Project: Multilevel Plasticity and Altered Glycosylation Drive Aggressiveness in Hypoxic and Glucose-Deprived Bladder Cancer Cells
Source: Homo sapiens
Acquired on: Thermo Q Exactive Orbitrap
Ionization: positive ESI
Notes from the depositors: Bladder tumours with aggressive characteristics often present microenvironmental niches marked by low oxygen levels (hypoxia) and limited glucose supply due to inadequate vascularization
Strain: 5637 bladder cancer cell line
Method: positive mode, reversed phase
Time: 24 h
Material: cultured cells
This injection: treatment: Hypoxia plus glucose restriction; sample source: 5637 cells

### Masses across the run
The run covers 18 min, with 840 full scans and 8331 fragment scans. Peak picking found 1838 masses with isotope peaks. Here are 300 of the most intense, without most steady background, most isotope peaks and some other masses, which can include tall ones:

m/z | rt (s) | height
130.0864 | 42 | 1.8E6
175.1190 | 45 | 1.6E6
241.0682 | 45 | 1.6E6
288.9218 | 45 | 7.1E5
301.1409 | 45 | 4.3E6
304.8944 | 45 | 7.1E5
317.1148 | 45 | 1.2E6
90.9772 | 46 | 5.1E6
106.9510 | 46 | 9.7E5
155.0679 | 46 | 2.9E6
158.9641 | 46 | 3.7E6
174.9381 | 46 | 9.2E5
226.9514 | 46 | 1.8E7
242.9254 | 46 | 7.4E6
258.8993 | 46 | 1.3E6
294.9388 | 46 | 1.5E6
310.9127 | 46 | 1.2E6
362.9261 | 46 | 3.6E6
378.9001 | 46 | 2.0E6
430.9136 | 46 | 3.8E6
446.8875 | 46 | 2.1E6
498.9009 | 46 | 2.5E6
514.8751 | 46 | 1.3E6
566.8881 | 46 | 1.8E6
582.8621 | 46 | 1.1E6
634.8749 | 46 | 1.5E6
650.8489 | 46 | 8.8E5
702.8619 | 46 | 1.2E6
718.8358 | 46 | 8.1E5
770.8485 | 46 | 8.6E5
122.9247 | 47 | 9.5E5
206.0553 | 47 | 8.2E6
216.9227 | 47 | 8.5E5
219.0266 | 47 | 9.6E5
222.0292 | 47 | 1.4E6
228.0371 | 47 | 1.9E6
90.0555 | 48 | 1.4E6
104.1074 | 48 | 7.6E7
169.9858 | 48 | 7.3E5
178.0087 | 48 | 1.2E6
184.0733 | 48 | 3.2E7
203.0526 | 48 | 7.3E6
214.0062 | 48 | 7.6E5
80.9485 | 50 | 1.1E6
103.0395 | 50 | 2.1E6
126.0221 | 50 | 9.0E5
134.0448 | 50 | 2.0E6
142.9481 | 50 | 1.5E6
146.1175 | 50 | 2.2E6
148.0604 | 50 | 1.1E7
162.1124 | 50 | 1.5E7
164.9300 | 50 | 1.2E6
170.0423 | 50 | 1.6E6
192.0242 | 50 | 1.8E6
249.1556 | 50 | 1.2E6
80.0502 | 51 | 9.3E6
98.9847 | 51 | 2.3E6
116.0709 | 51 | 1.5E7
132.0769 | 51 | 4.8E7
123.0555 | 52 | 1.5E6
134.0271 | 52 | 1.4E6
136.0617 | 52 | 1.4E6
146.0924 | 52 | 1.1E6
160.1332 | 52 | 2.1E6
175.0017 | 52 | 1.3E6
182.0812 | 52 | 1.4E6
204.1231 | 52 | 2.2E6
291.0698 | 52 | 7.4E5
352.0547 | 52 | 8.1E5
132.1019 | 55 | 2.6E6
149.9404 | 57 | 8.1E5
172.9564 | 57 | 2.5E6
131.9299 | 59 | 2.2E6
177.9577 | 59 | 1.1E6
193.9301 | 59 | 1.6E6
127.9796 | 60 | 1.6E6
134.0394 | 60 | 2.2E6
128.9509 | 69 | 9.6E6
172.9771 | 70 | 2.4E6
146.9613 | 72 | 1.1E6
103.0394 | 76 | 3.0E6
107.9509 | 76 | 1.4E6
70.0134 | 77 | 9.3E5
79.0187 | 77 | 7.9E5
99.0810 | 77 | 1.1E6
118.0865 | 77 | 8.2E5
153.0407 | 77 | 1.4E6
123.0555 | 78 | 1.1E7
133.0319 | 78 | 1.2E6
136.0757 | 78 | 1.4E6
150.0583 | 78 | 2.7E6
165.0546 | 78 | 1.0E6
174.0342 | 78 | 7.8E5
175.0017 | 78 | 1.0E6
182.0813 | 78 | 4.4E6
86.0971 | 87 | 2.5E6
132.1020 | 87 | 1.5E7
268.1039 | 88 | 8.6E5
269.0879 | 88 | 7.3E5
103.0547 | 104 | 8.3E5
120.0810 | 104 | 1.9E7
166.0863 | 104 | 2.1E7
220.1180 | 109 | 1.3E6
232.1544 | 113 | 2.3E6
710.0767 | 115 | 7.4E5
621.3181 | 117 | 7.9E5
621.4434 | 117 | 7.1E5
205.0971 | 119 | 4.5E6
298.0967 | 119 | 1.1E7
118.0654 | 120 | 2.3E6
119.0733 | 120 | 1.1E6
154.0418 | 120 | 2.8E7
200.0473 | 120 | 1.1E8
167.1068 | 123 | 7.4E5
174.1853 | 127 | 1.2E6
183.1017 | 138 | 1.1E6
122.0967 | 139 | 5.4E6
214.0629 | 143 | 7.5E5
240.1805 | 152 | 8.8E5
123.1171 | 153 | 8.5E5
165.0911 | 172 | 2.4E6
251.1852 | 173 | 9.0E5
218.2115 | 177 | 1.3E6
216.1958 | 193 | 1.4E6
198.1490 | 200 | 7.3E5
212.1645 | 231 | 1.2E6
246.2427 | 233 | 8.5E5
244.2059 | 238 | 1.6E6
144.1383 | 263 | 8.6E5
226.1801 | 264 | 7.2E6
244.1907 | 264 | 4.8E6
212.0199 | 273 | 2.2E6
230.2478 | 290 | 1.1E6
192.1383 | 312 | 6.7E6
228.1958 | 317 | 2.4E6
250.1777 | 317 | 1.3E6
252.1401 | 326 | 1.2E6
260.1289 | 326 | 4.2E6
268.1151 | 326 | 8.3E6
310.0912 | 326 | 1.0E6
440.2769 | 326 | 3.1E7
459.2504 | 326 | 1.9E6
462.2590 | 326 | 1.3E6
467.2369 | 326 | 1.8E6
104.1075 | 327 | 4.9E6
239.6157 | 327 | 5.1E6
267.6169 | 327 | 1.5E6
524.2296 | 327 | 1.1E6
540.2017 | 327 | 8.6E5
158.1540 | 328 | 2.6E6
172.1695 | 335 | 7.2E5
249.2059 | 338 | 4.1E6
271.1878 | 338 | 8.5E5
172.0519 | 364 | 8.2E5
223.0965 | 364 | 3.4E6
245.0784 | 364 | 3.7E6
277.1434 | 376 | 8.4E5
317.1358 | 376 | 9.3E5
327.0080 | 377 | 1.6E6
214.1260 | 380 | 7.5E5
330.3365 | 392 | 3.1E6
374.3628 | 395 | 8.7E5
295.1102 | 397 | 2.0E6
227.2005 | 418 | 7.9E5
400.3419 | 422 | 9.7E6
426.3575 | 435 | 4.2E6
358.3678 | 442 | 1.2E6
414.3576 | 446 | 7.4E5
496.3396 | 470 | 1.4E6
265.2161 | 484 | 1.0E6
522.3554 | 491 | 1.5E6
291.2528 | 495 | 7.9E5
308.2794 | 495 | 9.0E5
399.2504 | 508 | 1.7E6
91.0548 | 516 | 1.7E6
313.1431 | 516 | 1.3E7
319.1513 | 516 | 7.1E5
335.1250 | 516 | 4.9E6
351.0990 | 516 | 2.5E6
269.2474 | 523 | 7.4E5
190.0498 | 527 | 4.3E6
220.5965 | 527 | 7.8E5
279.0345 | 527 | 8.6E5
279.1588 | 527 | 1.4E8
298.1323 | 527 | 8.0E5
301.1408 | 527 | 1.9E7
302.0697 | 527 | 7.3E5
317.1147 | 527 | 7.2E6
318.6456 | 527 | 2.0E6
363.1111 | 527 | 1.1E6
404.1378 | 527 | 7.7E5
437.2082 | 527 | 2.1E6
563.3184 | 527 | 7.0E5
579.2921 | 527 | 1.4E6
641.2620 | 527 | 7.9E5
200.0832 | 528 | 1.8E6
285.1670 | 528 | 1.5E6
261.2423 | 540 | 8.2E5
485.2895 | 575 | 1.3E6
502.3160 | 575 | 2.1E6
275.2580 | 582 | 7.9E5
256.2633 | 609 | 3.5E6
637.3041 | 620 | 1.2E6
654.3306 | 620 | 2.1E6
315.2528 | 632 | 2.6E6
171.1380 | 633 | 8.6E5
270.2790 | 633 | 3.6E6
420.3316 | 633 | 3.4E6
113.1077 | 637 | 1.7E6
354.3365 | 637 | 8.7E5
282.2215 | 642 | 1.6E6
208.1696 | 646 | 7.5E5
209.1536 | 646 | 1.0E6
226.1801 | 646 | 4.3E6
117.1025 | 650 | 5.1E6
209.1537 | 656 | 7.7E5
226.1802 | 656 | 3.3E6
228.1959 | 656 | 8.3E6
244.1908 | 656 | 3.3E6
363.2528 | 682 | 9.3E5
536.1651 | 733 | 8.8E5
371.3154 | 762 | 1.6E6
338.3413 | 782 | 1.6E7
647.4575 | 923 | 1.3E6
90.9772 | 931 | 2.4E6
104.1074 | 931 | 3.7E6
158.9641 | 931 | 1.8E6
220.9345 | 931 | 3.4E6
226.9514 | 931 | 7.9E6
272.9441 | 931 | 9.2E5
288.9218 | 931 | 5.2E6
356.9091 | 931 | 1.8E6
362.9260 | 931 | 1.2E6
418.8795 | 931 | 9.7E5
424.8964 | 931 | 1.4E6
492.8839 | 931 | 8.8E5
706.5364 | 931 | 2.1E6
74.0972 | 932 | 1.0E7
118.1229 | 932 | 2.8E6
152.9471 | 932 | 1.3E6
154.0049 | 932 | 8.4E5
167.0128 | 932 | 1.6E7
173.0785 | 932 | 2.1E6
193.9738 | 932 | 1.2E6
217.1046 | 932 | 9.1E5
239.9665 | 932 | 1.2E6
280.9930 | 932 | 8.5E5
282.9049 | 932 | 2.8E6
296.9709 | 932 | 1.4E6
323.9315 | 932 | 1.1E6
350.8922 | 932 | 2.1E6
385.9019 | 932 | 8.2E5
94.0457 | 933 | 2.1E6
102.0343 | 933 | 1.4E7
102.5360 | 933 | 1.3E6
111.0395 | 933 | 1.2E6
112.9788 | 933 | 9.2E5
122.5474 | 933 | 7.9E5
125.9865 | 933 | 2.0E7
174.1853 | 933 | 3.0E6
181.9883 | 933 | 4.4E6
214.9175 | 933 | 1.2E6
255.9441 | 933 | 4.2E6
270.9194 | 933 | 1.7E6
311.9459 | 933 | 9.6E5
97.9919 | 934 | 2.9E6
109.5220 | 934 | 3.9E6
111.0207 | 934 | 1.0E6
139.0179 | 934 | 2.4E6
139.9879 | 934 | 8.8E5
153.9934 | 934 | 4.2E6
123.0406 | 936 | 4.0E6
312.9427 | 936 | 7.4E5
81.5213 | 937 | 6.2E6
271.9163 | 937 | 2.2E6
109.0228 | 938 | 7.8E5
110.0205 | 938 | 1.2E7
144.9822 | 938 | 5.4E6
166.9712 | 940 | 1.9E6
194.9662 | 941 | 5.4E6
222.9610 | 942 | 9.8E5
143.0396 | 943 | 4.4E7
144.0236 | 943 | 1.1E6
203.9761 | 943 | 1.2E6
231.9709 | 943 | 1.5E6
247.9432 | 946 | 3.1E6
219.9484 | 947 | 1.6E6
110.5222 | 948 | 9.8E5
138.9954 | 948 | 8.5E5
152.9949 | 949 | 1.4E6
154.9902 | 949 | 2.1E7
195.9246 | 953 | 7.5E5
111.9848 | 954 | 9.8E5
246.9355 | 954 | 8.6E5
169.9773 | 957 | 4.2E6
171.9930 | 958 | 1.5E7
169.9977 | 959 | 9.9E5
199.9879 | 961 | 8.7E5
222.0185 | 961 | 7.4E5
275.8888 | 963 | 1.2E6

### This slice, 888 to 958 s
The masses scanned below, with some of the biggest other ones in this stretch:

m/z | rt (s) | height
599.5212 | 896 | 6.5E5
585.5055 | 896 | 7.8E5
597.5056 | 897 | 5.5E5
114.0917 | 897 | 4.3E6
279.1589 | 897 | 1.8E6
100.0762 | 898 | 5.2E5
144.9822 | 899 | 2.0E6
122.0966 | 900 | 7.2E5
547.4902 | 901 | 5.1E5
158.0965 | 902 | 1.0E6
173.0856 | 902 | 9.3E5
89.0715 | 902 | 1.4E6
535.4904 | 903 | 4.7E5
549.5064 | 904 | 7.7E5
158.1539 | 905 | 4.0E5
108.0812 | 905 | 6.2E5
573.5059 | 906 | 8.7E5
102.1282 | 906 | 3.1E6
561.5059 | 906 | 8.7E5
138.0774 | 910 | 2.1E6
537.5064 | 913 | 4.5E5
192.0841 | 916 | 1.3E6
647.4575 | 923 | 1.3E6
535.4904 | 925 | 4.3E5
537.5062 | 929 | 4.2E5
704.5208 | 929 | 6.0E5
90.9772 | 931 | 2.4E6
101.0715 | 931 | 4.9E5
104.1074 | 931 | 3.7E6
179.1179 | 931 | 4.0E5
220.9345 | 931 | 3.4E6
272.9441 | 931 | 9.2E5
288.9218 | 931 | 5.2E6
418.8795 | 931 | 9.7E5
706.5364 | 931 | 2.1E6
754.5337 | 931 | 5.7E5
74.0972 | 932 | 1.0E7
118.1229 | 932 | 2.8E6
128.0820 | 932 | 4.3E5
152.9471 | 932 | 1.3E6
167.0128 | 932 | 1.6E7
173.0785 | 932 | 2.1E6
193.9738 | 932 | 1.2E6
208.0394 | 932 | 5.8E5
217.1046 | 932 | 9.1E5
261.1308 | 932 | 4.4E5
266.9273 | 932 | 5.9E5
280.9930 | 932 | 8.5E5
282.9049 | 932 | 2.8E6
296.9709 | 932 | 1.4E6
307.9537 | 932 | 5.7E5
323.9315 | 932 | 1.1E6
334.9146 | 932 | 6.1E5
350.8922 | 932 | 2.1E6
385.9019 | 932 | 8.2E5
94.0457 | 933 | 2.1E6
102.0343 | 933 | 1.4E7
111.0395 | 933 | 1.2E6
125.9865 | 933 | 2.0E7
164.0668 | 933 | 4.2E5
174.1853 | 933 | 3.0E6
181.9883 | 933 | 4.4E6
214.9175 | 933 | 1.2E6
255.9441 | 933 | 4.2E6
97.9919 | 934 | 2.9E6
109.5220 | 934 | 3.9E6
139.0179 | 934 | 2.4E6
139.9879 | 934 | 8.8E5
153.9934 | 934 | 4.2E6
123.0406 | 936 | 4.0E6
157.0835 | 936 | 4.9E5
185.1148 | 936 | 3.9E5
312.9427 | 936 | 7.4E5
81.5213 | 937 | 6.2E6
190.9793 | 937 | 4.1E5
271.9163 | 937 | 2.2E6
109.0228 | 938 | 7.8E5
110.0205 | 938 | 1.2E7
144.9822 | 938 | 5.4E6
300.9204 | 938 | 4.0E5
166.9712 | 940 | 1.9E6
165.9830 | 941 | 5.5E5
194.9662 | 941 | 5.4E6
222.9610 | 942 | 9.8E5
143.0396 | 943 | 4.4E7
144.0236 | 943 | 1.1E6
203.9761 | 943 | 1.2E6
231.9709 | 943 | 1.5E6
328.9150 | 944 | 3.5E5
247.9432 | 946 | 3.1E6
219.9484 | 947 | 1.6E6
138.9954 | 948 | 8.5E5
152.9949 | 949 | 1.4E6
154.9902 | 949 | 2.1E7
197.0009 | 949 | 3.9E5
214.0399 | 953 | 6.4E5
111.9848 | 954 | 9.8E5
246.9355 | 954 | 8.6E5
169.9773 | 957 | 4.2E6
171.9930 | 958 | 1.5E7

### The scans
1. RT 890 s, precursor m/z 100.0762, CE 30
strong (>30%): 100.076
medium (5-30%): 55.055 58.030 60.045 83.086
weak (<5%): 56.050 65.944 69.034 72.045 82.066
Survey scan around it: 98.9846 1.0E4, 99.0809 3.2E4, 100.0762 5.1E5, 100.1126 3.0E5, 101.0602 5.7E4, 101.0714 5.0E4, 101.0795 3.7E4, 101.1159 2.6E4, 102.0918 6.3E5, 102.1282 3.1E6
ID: Tentative composition C5H10NO+. Estimated probability 0.88.
Possible structures for C5H9NO [M+H]+ (probability): alpha-Valerolactam, CCCC1NC1=O, p=0.10; other, p=0.90
Fragment ions: 55.055 = C4H7+ (loss of CH3NO); 56.050 = C3H6N+ (loss of C2H4O); 58.030 = C2H4NO+ (loss of C3H6); 60.045 = C2H6NO+ (loss of C3H4); 69.034 = C4H5O+ (loss of CH5N); 72.045 = C3H6NO+ (loss of C2H4); 82.066 = C5H8N+ (loss of H2O); 100.076 = C5H10NO+ (precursor)

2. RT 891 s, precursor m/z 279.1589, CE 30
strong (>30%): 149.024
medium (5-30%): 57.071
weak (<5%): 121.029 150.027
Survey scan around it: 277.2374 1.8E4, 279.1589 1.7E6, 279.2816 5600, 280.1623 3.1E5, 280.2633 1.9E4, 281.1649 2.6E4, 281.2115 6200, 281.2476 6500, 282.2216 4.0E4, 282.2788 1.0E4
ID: [M+H]+ of C16H22O4; a weak lead is Dibutyl phthalate, CCCCOC(=O)c1ccccc1C(=O)OCCCC or something close to it. Estimated probability 0.68. Likely class: Benzene and substituted derivatives.
Fragment ions: 57.071 = C4H9+; 149.024 = C8H5O3+ (loss of C8H18O)

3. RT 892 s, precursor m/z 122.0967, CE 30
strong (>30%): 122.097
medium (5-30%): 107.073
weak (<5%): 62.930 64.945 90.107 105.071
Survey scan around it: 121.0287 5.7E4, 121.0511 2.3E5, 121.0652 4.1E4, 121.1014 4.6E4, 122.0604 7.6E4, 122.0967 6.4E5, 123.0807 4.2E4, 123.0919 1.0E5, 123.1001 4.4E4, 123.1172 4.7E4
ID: C8H12N+; most likely C8H11N as [M+H]+. No structure assigned. Estimated probability 0.78.
Possible structures for C8H11N [M+H]+ (probability): 2,5-Xylidine, Cc1ccc(C)c(N)c1, p=0.34; 3,5-Xylidine, Cc1cc(C)cc(N)c1, p=0.11; 3,4-Dimethylaniline, Cc1ccc(N)cc1C, p=0.11; 2,4-Dimethylaniline, Cc1ccc(N)c(C)c1, p=0.09; other, p=0.35
Fragment ions: 105.071 = C8H9+ (loss of NH3); 107.073 = C7H9N+•; 122.097 = C8H12N+ (precursor)

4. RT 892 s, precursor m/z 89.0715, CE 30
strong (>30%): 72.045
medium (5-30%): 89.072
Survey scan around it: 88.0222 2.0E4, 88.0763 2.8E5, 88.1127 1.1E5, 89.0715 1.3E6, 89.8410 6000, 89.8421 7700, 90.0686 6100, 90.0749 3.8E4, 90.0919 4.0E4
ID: C3H9N2O+; most likely C3H8N2O as [M+H]+. No structure assigned. Estimated probability 0.85.
Possible structures for C3H8N2O [M+H]+ (probability): 1,1-Dimethylurea, CN(C)C(N)=O, p=0.07; alaninamide, CC(N)C(N)=O, p=0.04; beta-alaninamide, NCCC(N)=O, p=0.03; other, p=0.86
Fragment ions: 72.045 = C3H6NO+ (loss of NH3); 89.072 = C3H9N2O+ (precursor)

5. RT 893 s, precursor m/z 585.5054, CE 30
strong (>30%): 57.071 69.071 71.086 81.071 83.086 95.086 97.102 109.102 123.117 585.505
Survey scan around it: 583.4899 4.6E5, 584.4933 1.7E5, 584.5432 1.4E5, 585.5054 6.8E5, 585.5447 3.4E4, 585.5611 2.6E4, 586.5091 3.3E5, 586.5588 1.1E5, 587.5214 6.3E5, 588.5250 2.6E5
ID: Small ions: 123.117 C9H15+, 109.102 C8H13+, 97.102 C7H13+, 95.086 C7H11+, 83.086 C6H11+, 81.071 C6H9+, 71.086 C5H11+, 69.071 C5H9+, 57.071 C4H9+.

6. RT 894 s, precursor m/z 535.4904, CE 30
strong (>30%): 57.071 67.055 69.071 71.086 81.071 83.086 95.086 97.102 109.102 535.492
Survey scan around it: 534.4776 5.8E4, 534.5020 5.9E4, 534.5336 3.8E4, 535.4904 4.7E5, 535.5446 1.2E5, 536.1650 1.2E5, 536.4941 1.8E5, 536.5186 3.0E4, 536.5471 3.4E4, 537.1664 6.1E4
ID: Tentative formulas, best first: C35H67OS+, score 0.74. Assuming C35H67OS+: peaks explained: 109.102 C8H13+, 97.102 C7H13+, 95.086 C7H11+, 83.086 C6H11+, 81.071 C6H9+, 71.086 C5H11+, 69.071 C5H9+, 67.055 C5H7+, 57.071 C4H9+.

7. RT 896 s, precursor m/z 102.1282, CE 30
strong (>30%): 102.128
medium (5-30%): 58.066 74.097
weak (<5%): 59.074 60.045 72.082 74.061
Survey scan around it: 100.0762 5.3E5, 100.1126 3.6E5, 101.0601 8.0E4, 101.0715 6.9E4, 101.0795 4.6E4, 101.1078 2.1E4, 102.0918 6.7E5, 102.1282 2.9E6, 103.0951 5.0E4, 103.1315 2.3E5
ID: [M+H]+ of C6H15N, probably Triethylamine, CCN(CC)CC. Estimated probability 0.76.
Possible structures for C6H15N [M+H]+ (probability): Triethylamine, CCN(CC)CC, p=0.76; other, p=0.24
Fragment ions: 58.066 = C3H8N+ (loss of C3H8); 72.082 = C4H10N+ (loss of C2H6); 74.097 = C4H12N+ (loss of C2H4); 102.128 = C6H16N+ (precursor)

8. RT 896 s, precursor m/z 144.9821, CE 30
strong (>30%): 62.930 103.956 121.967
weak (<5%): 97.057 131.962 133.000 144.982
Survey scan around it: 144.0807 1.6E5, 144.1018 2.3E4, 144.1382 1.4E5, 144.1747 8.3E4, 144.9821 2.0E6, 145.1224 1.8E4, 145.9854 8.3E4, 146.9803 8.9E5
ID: Reads as inorganic or metal-containing ion. Estimated probability 0.80.

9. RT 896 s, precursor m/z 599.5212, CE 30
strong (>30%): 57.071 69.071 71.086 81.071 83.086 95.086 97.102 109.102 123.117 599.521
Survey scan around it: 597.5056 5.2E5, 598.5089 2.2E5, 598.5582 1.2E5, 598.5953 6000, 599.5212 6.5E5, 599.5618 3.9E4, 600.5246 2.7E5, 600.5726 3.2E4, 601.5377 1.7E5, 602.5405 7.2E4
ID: Small ions: 123.117 C9H15+, 109.102 C8H13+, 97.102 C7H13+, 95.086 C7H11+, 83.086 C6H11+, 81.071 C6H9+, 71.086 C5H11+, 69.071 C5H9+, 57.071 C4H9+. Tentative formulas, best first: C43H67O+, score 0.10.

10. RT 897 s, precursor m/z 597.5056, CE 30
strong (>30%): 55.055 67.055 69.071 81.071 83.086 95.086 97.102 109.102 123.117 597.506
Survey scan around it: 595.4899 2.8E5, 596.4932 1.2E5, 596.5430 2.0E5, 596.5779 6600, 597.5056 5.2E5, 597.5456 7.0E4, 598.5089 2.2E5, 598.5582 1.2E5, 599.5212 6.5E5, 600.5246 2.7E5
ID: Small ions: 123.117 C9H15+, 109.102 C8H13+, 97.102 C7H13+, 95.086 C7H11+, 83.086 C6H11+, 81.071 C6H9+, 69.071 C5H9+, 67.055 C5H7+, 55.055 C4H7+.

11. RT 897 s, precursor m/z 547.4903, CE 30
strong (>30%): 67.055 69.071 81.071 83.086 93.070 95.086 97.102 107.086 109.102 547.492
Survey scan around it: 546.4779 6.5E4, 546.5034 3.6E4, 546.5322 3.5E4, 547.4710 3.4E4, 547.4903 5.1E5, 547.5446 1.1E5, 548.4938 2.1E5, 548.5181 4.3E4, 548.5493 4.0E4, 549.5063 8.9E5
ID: Small ions: 109.102 C8H13+, 107.086 C8H11+, 97.102 C7H13+, 95.086 C7H11+, 93.070 C7H9+, 83.086 C6H11+, 81.071 C6H9+, 69.071 C5H9+, 67.055 C5H7+. Tentative formulas, best first: C36H67OS+, score 0.11.

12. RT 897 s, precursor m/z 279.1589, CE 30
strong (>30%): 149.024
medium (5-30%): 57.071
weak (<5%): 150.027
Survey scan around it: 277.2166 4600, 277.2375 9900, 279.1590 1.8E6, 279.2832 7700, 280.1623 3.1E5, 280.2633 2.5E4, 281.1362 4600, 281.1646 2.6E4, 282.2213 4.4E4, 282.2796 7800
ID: [M+H]+ of C16H22O4; a weak lead is Dibutyl phthalate, CCCCOC(=O)c1ccccc1C(=O)OCCCC or something close to it. Estimated probability 0.55. Likely class: Benzene and substituted derivatives.
Fragment ions: 57.071 = C4H9+; 149.024 = C8H5O3+ (loss of C8H18O)

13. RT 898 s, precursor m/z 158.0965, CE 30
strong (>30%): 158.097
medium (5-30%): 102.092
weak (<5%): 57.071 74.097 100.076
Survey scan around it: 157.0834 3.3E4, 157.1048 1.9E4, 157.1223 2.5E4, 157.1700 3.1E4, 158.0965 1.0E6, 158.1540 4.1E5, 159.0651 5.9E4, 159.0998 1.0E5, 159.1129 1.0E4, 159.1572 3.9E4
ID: Tentative composition C11H12N+. A better scan would help confirm this.

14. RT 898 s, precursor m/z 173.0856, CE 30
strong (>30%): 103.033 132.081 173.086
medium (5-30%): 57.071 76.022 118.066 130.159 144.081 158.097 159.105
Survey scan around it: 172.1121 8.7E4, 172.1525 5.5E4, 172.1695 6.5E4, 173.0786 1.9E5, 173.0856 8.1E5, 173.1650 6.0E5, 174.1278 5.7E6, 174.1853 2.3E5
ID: Tentative composition C6H13N4S+. The spectrum may be mixed.

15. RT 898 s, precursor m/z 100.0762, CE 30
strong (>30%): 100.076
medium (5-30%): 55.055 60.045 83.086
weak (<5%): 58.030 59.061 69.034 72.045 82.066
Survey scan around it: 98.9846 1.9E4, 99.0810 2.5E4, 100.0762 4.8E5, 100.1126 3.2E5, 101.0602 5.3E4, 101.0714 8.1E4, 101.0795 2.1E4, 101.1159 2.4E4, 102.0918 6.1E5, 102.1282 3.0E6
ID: Tentative composition C5H10NO+. Estimated probability 0.88.
Possible structures for C5H9NO [M+H]+ (probability): alpha-Valerolactam, CCCC1NC1=O, p=0.10; other, p=0.90
Fragment ions: 55.055 = C4H7+ (loss of CH3NO); 58.030 = C2H4NO+ (loss of C3H6); 60.045 = C2H6NO+ (loss of C3H4); 69.034 = C4H5O+ (loss of CH5N); 82.066 = C5H8N+ (loss of H2O); 100.076 = C5H10NO+ (precursor)

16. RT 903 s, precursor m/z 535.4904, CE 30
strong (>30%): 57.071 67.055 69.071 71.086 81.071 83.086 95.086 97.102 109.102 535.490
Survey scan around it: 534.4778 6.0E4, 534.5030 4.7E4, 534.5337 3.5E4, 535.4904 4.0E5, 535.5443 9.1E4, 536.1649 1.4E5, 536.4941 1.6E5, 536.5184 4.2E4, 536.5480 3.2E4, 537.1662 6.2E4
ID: Small ions: 109.102 C8H13+, 97.102 C7H13+, 95.086 C7H11+, 83.086 C6H11+, 81.071 C6H9+, 71.086 C5H11+, 69.071 C5H9+, 67.055 C5H7+, 57.071 C4H9+.

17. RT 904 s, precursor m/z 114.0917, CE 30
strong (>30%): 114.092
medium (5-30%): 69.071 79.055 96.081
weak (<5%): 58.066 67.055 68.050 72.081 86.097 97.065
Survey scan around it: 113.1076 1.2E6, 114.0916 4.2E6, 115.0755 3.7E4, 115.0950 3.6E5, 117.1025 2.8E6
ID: [M+H]+ of C6H11NO, probably Caprolactam, OC1=NCCCCC1. Estimated probability 0.72.
Possible structures for C6H11NO [M+H]+ (probability): Caprolactam, OC1=NCCCCC1, p=0.72; other, p=0.28
Fragment ions: 58.066 = C3H8N+ (loss of C3H4O); 67.055 = C5H7+ (loss of CH5NO); 68.050 = C4H6N+ (loss of C2H6O); 69.071 = C5H9+ (loss of CH3NO); 72.081 = C4H10N+ (loss of C2H2O); 79.055 = C6H7+ (loss of H2O + NH3); 86.097 = C5H12N+ (loss of CO); 96.081 = C6H10N+ (loss of H2O); 97.065 = C6H9O+ (loss of NH3); 114.092 = C6H12NO+ (precursor)

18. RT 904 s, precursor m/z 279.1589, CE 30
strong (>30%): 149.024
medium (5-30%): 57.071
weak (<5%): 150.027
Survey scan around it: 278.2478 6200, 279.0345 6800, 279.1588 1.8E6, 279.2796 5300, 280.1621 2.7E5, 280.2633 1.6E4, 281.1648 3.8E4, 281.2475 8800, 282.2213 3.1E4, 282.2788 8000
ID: [M+H]+ of C16H22O4; a weak lead is Dibutyl phthalate, CCCCOC(=O)c1ccccc1C(=O)OCCCC or something close to it. Estimated probability 0.68. Likely class: Benzene and substituted derivatives.
Fragment ions: 57.071 = C4H9+; 149.024 = C8H5O3+ (loss of C8H18O)

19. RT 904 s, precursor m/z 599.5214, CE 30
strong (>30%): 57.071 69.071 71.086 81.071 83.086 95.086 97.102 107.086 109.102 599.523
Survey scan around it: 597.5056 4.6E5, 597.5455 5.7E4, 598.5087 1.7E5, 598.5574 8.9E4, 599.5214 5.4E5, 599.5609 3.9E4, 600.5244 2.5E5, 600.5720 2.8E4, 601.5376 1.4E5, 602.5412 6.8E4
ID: Small ions: 109.102 C8H13+, 107.086 C8H11+, 97.102 C7H13+, 95.086 C7H11+, 83.086 C6H11+, 81.071 C6H9+, 71.086 C5H11+, 69.071 C5H9+, 57.071 C4H9+. Tentative formulas, best first: C43H67O+, score 0.11.

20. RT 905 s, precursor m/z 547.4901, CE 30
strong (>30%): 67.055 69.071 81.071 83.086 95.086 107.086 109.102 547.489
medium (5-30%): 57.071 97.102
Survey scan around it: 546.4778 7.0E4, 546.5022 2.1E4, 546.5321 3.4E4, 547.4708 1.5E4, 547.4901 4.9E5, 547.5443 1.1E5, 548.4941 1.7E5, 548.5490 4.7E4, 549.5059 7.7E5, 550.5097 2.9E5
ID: Small ions: 109.102 C8H13+, 107.086 C8H11+, 97.102 C7H13+, 95.086 C7H11+, 83.086 C6H11+, 81.071 C6H9+, 69.071 C5H9+, 67.055 C5H7+, 57.071 C4H9+. Tentative formulas, best first: C36H67OS+, score 0.09.

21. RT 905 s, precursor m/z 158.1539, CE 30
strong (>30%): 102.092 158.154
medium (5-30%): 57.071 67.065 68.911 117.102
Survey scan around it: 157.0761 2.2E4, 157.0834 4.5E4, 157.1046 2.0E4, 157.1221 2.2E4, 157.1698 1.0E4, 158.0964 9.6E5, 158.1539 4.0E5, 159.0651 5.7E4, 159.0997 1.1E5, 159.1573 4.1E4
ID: C9H20NO+; most likely C9H19NO as [M+H]+. No structure assigned. Estimated probability 0.75. The spectrum may be mixed.
Fragment ions: 57.071 = C4H9+ (loss of C5H11NO); 102.092 = C5H12NO+ (loss of C4H8); 158.154 = C9H20NO+ (precursor)

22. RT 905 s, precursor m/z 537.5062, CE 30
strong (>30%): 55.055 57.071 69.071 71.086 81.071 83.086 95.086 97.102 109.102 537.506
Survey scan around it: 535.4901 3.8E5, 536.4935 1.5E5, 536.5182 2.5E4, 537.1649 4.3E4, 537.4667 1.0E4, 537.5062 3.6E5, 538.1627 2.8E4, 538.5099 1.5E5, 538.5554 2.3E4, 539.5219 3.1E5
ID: Small ions: 109.102 C8H13+, 97.102 C7H13+, 95.086 C7H11+, 83.086 C6H11+, 81.071 C6H9+, 71.086 C5H11+, 69.071 C5H9+, 57.071 C4H9+, 55.055 C4H7+. Tentative formulas, best first: C35H69OS+, score 0.28.

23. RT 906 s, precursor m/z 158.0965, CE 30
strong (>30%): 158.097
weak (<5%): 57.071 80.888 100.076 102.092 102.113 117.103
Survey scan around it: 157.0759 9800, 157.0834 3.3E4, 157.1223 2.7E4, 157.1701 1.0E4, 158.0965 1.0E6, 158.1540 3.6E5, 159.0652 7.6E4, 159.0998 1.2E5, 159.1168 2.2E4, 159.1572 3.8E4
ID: Tentative composition C11H12N+. A better scan would help confirm this.

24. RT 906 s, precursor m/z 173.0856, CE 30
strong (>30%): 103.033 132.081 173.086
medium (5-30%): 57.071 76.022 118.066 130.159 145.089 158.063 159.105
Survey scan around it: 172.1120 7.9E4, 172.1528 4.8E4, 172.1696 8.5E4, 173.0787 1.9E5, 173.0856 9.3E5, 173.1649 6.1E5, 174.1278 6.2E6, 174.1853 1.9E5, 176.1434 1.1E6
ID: Tentative composition C6H13N4S+.

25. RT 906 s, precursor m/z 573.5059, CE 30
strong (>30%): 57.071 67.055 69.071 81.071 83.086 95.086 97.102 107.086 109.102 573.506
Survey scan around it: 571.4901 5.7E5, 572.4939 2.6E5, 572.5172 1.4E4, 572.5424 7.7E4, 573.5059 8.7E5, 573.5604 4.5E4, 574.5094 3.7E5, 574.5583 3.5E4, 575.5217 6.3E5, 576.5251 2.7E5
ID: Small ions: 109.102 C8H13+, 107.086 C8H11+, 97.102 C7H13+, 95.086 C7H11+, 83.086 C6H11+, 81.071 C6H9+, 69.071 C5H9+, 67.055 C5H7+, 57.071 C4H9+. Tentative formulas, best first: C38H69OS+, score 0.39.

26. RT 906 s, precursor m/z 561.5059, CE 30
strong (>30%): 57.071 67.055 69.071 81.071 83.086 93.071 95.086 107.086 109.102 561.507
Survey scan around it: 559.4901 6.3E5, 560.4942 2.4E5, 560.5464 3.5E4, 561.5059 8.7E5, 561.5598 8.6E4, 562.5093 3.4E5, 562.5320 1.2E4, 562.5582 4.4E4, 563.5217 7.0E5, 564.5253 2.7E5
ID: Small ions: 109.102 C8H13+, 107.086 C8H11+, 95.086 C7H11+, 93.071 C7H9+, 83.086 C6H11+, 81.071 C6H9+, 69.071 C5H9+, 67.055 C5H7+, 57.071 C4H9+. Tentative formulas, best first: C37H69OS+, score 0.36.

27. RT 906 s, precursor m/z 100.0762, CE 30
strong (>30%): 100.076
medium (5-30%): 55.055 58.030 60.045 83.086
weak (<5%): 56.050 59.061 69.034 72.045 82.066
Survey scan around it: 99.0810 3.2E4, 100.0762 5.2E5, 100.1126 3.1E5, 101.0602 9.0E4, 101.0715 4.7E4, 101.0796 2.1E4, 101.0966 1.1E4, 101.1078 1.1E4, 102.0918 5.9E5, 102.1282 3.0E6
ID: Tentative composition C5H10NO+. Estimated probability 0.88.
Possible structures for C5H9NO [M+H]+ (probability): alpha-Valerolactam, CCCC1NC1=O, p=0.10; other, p=0.90
Fragment ions: 55.055 = C4H7+ (loss of CH3NO); 56.050 = C3H6N+ (loss of C2H4O); 58.030 = C2H4NO+ (loss of C3H6); 60.045 = C2H6NO+ (loss of C3H4); 69.034 = C4H5O+ (loss of CH5N); 72.045 = C3H6NO+ (loss of C2H4); 82.066 = C5H8N+ (loss of H2O); 100.076 = C5H10NO+ (precursor)

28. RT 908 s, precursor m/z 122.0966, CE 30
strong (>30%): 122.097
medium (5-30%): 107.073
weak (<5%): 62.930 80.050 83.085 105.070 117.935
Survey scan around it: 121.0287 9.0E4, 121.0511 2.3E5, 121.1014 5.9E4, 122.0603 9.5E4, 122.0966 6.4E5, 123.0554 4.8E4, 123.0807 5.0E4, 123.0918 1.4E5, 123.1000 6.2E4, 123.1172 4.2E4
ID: Tentatively 3,4-Dimethylaniline, Cc1ccc(N)cc1C (C8H11N, [M+H]+). Estimated probability 0.52.
Possible structures for C8H11N [M+H]+ (probability): 3,4-Dimethylaniline, Cc1ccc(N)cc1C, p=0.52; 3,5-Xylidine, Cc1cc(C)cc(N)c1, p=0.10; 2,5-Xylidine, Cc1ccc(C)c(N)c1, p=0.09; 2,4-Dimethylaniline, Cc1ccc(N)c(C)c1, p=0.05; other, p=0.24
Fragment ions: 80.050 = C5H6N+ (loss of C3H6); 83.085 = C6H11+ (loss of C2HN); 105.070 = C8H9+ (loss of NH3); 107.073 = C7H9N+•; 122.097 = C8H12N+ (precursor)

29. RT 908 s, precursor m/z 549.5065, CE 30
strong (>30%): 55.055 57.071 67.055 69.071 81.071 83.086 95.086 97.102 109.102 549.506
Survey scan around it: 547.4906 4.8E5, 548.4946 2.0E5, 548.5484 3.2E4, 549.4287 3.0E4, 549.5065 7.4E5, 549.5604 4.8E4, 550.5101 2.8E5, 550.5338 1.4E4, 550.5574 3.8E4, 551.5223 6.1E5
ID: Small ions: 109.102 C8H13+, 97.102 C7H13+, 95.086 C7H11+, 83.086 C6H11+, 81.071 C6H9+, 69.071 C5H9+, 67.055 C5H7+, 57.071 C4H9+, 55.055 C4H7+. Tentative formulas, best first: C36H69OS+, score 0.42.

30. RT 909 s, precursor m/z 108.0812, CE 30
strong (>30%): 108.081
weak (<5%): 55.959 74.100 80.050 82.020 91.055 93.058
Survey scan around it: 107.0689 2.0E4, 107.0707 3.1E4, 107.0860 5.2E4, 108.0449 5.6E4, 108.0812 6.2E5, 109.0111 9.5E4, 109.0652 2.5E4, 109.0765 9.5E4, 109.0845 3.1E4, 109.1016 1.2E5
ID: Tentatively o-Toluidine, Cc1ccccc1N (C7H9N, [M+H]+). Estimated probability 0.61. Likely class: Benzene and substituted derivatives.
Possible structures for C7H9N [M+H]+ (probability): o-Toluidine, Cc1ccccc1N, p=0.61; 4-Methylaniline, Cc1ccc(N)cc1, p=0.08; 3-ethylpyridine, CCc1cccnc1, p=0.05; other, p=0.26
Fragment ions: 80.050 = C5H6N+ (loss of C2H4); 91.055 = C7H7+ (loss of NH3); 93.058 = C6H7N+•; 108.081 = C7H10N+ (precursor)

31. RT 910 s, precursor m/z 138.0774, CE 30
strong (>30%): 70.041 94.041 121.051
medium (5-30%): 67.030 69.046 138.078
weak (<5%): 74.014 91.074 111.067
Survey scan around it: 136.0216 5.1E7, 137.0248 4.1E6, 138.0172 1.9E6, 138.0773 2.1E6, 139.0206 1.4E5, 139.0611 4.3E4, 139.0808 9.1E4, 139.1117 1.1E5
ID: C5H8N5+; most likely C5H7N5 as [M+H]+. No structure assigned. Estimated probability 0.73. The spectrum may be mixed.
Fragment ions: 67.030 = C3H3N2+ (loss of C2H5N3); 69.046 = C3H5N2+ (loss of C2H3N3); 94.041 = C4H4N3+ (loss of CH4N2); 111.067 = C4H7N4+ (loss of HCN); 121.051 = C5H5N4+ (loss of NH3); 138.078 = C5H8N5+ (precursor)

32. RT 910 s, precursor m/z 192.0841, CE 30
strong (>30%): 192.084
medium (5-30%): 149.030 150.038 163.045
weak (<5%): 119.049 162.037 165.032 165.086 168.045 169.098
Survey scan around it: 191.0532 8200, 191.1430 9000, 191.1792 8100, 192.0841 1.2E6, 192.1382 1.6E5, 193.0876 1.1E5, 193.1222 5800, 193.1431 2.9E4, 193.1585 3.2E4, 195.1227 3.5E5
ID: The ion is C11H14NS+. A better scan would help confirm this. Estimated probability 0.97.
Fragment ions: 149.030 = C8H7NS+•; 150.038 = C8H8NS+ (loss of C3H6); 162.037 = C9H8NS+ (loss of C2H6); 163.045 = C9H9NS+•; 192.084 = C11H14NS+ (precursor)

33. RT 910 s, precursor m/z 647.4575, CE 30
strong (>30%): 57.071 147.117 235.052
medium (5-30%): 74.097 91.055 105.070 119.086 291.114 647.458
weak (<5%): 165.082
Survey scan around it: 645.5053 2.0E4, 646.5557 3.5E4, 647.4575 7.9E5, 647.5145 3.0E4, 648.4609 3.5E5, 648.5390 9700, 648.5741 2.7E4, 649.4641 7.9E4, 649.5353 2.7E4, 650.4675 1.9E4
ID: [M+H]+ of C42H63O3P; a weak lead is Irgafos 168, CC(C)(C)c1ccc(OP(Oc2ccc(C(C)(C)C)cc2C(C)(C)C)Oc2ccc(C(C)(C)C)cc2C(C)(C)C)c(C(C)(C)C)c1 or something close to it. Estimated probability 0.53. Likely class: Benzene and substituted derivatives.
Possible structures for C42H63O3P [M+H]+ (probability): Irgafos 168, CC(C)(C)c1ccc(OP(Oc2ccc(C(C)(C)C)cc2C(C)(C)C)Oc2ccc(C(C)(C)C)cc2C(C)(C)C)c(C(C)(C)C)c1, p=0.27; other, p=0.73
Fragment ions: 57.071 = C4H9+; 91.055 = C7H7+; 105.070 = C8H9+; 119.086 = C9H11+; 147.117 = C11H15+; 235.052 = C12H12O3P+; 647.458 = C42H64O3P+ (precursor)

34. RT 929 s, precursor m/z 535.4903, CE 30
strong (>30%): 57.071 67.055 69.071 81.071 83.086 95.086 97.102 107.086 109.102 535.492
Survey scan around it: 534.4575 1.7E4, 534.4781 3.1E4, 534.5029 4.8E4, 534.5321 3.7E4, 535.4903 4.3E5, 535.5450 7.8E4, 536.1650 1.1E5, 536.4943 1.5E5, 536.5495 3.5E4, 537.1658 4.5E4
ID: Small ions: 109.102 C8H13+, 107.086 C8H11+, 97.102 C7H13+, 95.086 C7H11+, 83.086 C6H11+, 81.071 C6H9+, 69.071 C5H9+, 67.055 C5H7+, 57.071 C4H9+.

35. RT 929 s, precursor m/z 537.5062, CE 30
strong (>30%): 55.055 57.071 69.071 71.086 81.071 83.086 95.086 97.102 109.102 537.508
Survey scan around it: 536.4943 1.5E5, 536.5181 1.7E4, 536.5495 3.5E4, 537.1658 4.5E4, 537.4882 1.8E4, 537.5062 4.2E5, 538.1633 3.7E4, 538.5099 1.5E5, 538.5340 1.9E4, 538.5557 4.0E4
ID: Small ions: 109.102 C8H13+, 97.102 C7H13+, 95.086 C7H11+, 83.086 C6H11+, 81.071 C6H9+, 71.086 C5H11+, 69.071 C5H9+, 57.071 C4H9+, 55.055 C4H7+. Tentative formulas, best first: C35H69OS+, score 0.29.

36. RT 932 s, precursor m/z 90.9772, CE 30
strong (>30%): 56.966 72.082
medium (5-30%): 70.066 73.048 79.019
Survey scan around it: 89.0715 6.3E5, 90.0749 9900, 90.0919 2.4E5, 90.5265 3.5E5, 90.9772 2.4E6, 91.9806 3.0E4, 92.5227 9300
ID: Not annotated.

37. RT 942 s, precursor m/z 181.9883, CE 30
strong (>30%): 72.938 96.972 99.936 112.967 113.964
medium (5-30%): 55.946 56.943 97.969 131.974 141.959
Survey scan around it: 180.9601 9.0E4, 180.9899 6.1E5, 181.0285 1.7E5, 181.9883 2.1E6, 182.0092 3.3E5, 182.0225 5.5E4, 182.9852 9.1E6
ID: Reads as inorganic or metal-containing ion. Estimated probability 0.80.

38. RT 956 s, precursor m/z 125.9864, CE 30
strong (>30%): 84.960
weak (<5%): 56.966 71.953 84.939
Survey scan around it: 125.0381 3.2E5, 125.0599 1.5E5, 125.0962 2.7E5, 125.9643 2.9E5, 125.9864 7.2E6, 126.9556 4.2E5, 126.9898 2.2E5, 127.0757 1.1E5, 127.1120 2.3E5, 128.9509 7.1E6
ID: Reads as inorganic or metal-containing ion. Estimated probability 0.80.

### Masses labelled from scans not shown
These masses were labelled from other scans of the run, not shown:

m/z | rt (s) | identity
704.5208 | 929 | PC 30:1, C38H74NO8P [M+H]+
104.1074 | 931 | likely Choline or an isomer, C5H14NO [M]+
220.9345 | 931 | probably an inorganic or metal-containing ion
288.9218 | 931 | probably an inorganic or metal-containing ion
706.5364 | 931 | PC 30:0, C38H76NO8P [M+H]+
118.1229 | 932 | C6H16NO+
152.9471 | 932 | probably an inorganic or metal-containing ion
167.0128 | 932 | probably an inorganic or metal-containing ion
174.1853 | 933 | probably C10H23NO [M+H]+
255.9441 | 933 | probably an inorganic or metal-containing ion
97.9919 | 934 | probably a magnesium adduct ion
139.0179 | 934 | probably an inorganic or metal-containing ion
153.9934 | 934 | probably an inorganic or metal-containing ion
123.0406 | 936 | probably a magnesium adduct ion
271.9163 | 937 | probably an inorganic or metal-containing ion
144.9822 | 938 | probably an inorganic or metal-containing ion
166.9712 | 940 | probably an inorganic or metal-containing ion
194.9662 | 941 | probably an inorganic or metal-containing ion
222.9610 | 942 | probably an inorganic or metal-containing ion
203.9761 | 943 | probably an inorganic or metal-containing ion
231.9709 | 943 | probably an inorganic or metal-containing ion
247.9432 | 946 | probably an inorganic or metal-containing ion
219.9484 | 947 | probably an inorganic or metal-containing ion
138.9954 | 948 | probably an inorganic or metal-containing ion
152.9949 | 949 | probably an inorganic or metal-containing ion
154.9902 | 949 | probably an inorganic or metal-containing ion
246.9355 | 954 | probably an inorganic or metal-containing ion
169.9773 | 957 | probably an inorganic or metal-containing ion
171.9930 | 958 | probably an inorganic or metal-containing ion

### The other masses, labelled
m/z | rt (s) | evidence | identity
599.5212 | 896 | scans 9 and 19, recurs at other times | unassigned (perhaps background, or a peak's tail)
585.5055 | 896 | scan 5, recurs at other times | unassigned (perhaps background, or a peak's tail)
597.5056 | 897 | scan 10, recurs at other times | unassigned (perhaps background, or a peak's tail)
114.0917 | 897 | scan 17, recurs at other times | likely Caprolactam, C6H11NO [M+H]+, usually a lab contaminant (perhaps background, or a peak's tail)
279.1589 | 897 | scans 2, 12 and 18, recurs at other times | tentatively Dibutyl phthalate or an isomer, C16H22O4 [M+H]+, usually a lab contaminant (perhaps background, or a peak's tail)
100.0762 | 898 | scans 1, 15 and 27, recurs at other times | tentatively C5H10NO+ (perhaps background, or a peak's tail)
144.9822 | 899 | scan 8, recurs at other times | probably an inorganic or metal-containing ion (perhaps background, or a peak's tail)
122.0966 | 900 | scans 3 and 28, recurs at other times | tentatively 3,4-Dimethylaniline, C8H11N [M+H]+, usually a lab contaminant (perhaps background, or a peak's tail)
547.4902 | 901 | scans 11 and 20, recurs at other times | unassigned (perhaps background, or a peak's tail)
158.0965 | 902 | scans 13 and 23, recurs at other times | tentatively C11H12N+ (perhaps background, or a peak's tail)
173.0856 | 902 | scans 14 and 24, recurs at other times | tentatively C6H13N4S+ (the spectrum may be mixed) (perhaps background, or a peak's tail)
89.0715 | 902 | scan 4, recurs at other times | probably C3H8N2O [M+H]+ (perhaps background, or a peak's tail)
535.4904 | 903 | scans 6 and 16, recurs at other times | unassigned (perhaps background, or a peak's tail)
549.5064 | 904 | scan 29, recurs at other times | unassigned (perhaps background, or a peak's tail)
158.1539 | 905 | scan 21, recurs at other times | probably C9H19NO [M+H]+ (the spectrum may be mixed) (perhaps background, or a peak's tail)
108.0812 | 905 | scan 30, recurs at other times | tentatively o-Toluidine, C7H9N [M+H]+ (perhaps background, or a peak's tail)
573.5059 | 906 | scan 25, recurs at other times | unassigned (perhaps background, or a peak's tail)
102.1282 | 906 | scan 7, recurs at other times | likely Triethylamine, C6H15N [M+H]+, usually a lab contaminant (perhaps background, or a peak's tail)
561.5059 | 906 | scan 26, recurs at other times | unassigned (perhaps background, or a peak's tail)
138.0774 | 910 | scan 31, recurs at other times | probably C5H7N5 [M+H]+ (the spectrum may be mixed) (perhaps background, or a peak's tail)
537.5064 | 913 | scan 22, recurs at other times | unassigned (perhaps background, or a peak's tail)
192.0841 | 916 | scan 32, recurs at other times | probably C11H14NS+ (perhaps background, or a peak's tail)
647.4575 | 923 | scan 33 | tentatively Irgafos 168 or an isomer, C42H63O3P [M+H]+, usually a lab contaminant
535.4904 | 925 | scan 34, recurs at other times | unassigned (perhaps background, or a peak's tail)
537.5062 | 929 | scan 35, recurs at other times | unassigned (perhaps background, or a peak's tail)
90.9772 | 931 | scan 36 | unassigned
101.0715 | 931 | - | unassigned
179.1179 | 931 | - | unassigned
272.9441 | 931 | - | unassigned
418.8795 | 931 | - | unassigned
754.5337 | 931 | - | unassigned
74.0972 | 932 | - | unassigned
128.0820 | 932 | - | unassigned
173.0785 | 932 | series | likely a PEG-type polymer or detergent, in a series 44.026 Da apart in neutral mass
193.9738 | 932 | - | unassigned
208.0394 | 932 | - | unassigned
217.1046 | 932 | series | likely a PEG-type polymer or detergent, in a series 44.026 Da apart in neutral mass
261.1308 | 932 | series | likely a PEG-type polymer or detergent, in a series 44.026 Da apart in neutral mass
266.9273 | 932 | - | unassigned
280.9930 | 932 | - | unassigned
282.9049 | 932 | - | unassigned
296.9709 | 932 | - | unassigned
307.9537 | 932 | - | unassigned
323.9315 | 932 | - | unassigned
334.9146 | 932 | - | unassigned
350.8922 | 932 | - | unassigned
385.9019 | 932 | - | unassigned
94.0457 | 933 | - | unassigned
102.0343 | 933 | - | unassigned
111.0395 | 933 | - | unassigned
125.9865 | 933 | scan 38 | probably an inorganic or metal-containing ion
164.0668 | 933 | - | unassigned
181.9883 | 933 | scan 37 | probably an inorganic or metal-containing ion
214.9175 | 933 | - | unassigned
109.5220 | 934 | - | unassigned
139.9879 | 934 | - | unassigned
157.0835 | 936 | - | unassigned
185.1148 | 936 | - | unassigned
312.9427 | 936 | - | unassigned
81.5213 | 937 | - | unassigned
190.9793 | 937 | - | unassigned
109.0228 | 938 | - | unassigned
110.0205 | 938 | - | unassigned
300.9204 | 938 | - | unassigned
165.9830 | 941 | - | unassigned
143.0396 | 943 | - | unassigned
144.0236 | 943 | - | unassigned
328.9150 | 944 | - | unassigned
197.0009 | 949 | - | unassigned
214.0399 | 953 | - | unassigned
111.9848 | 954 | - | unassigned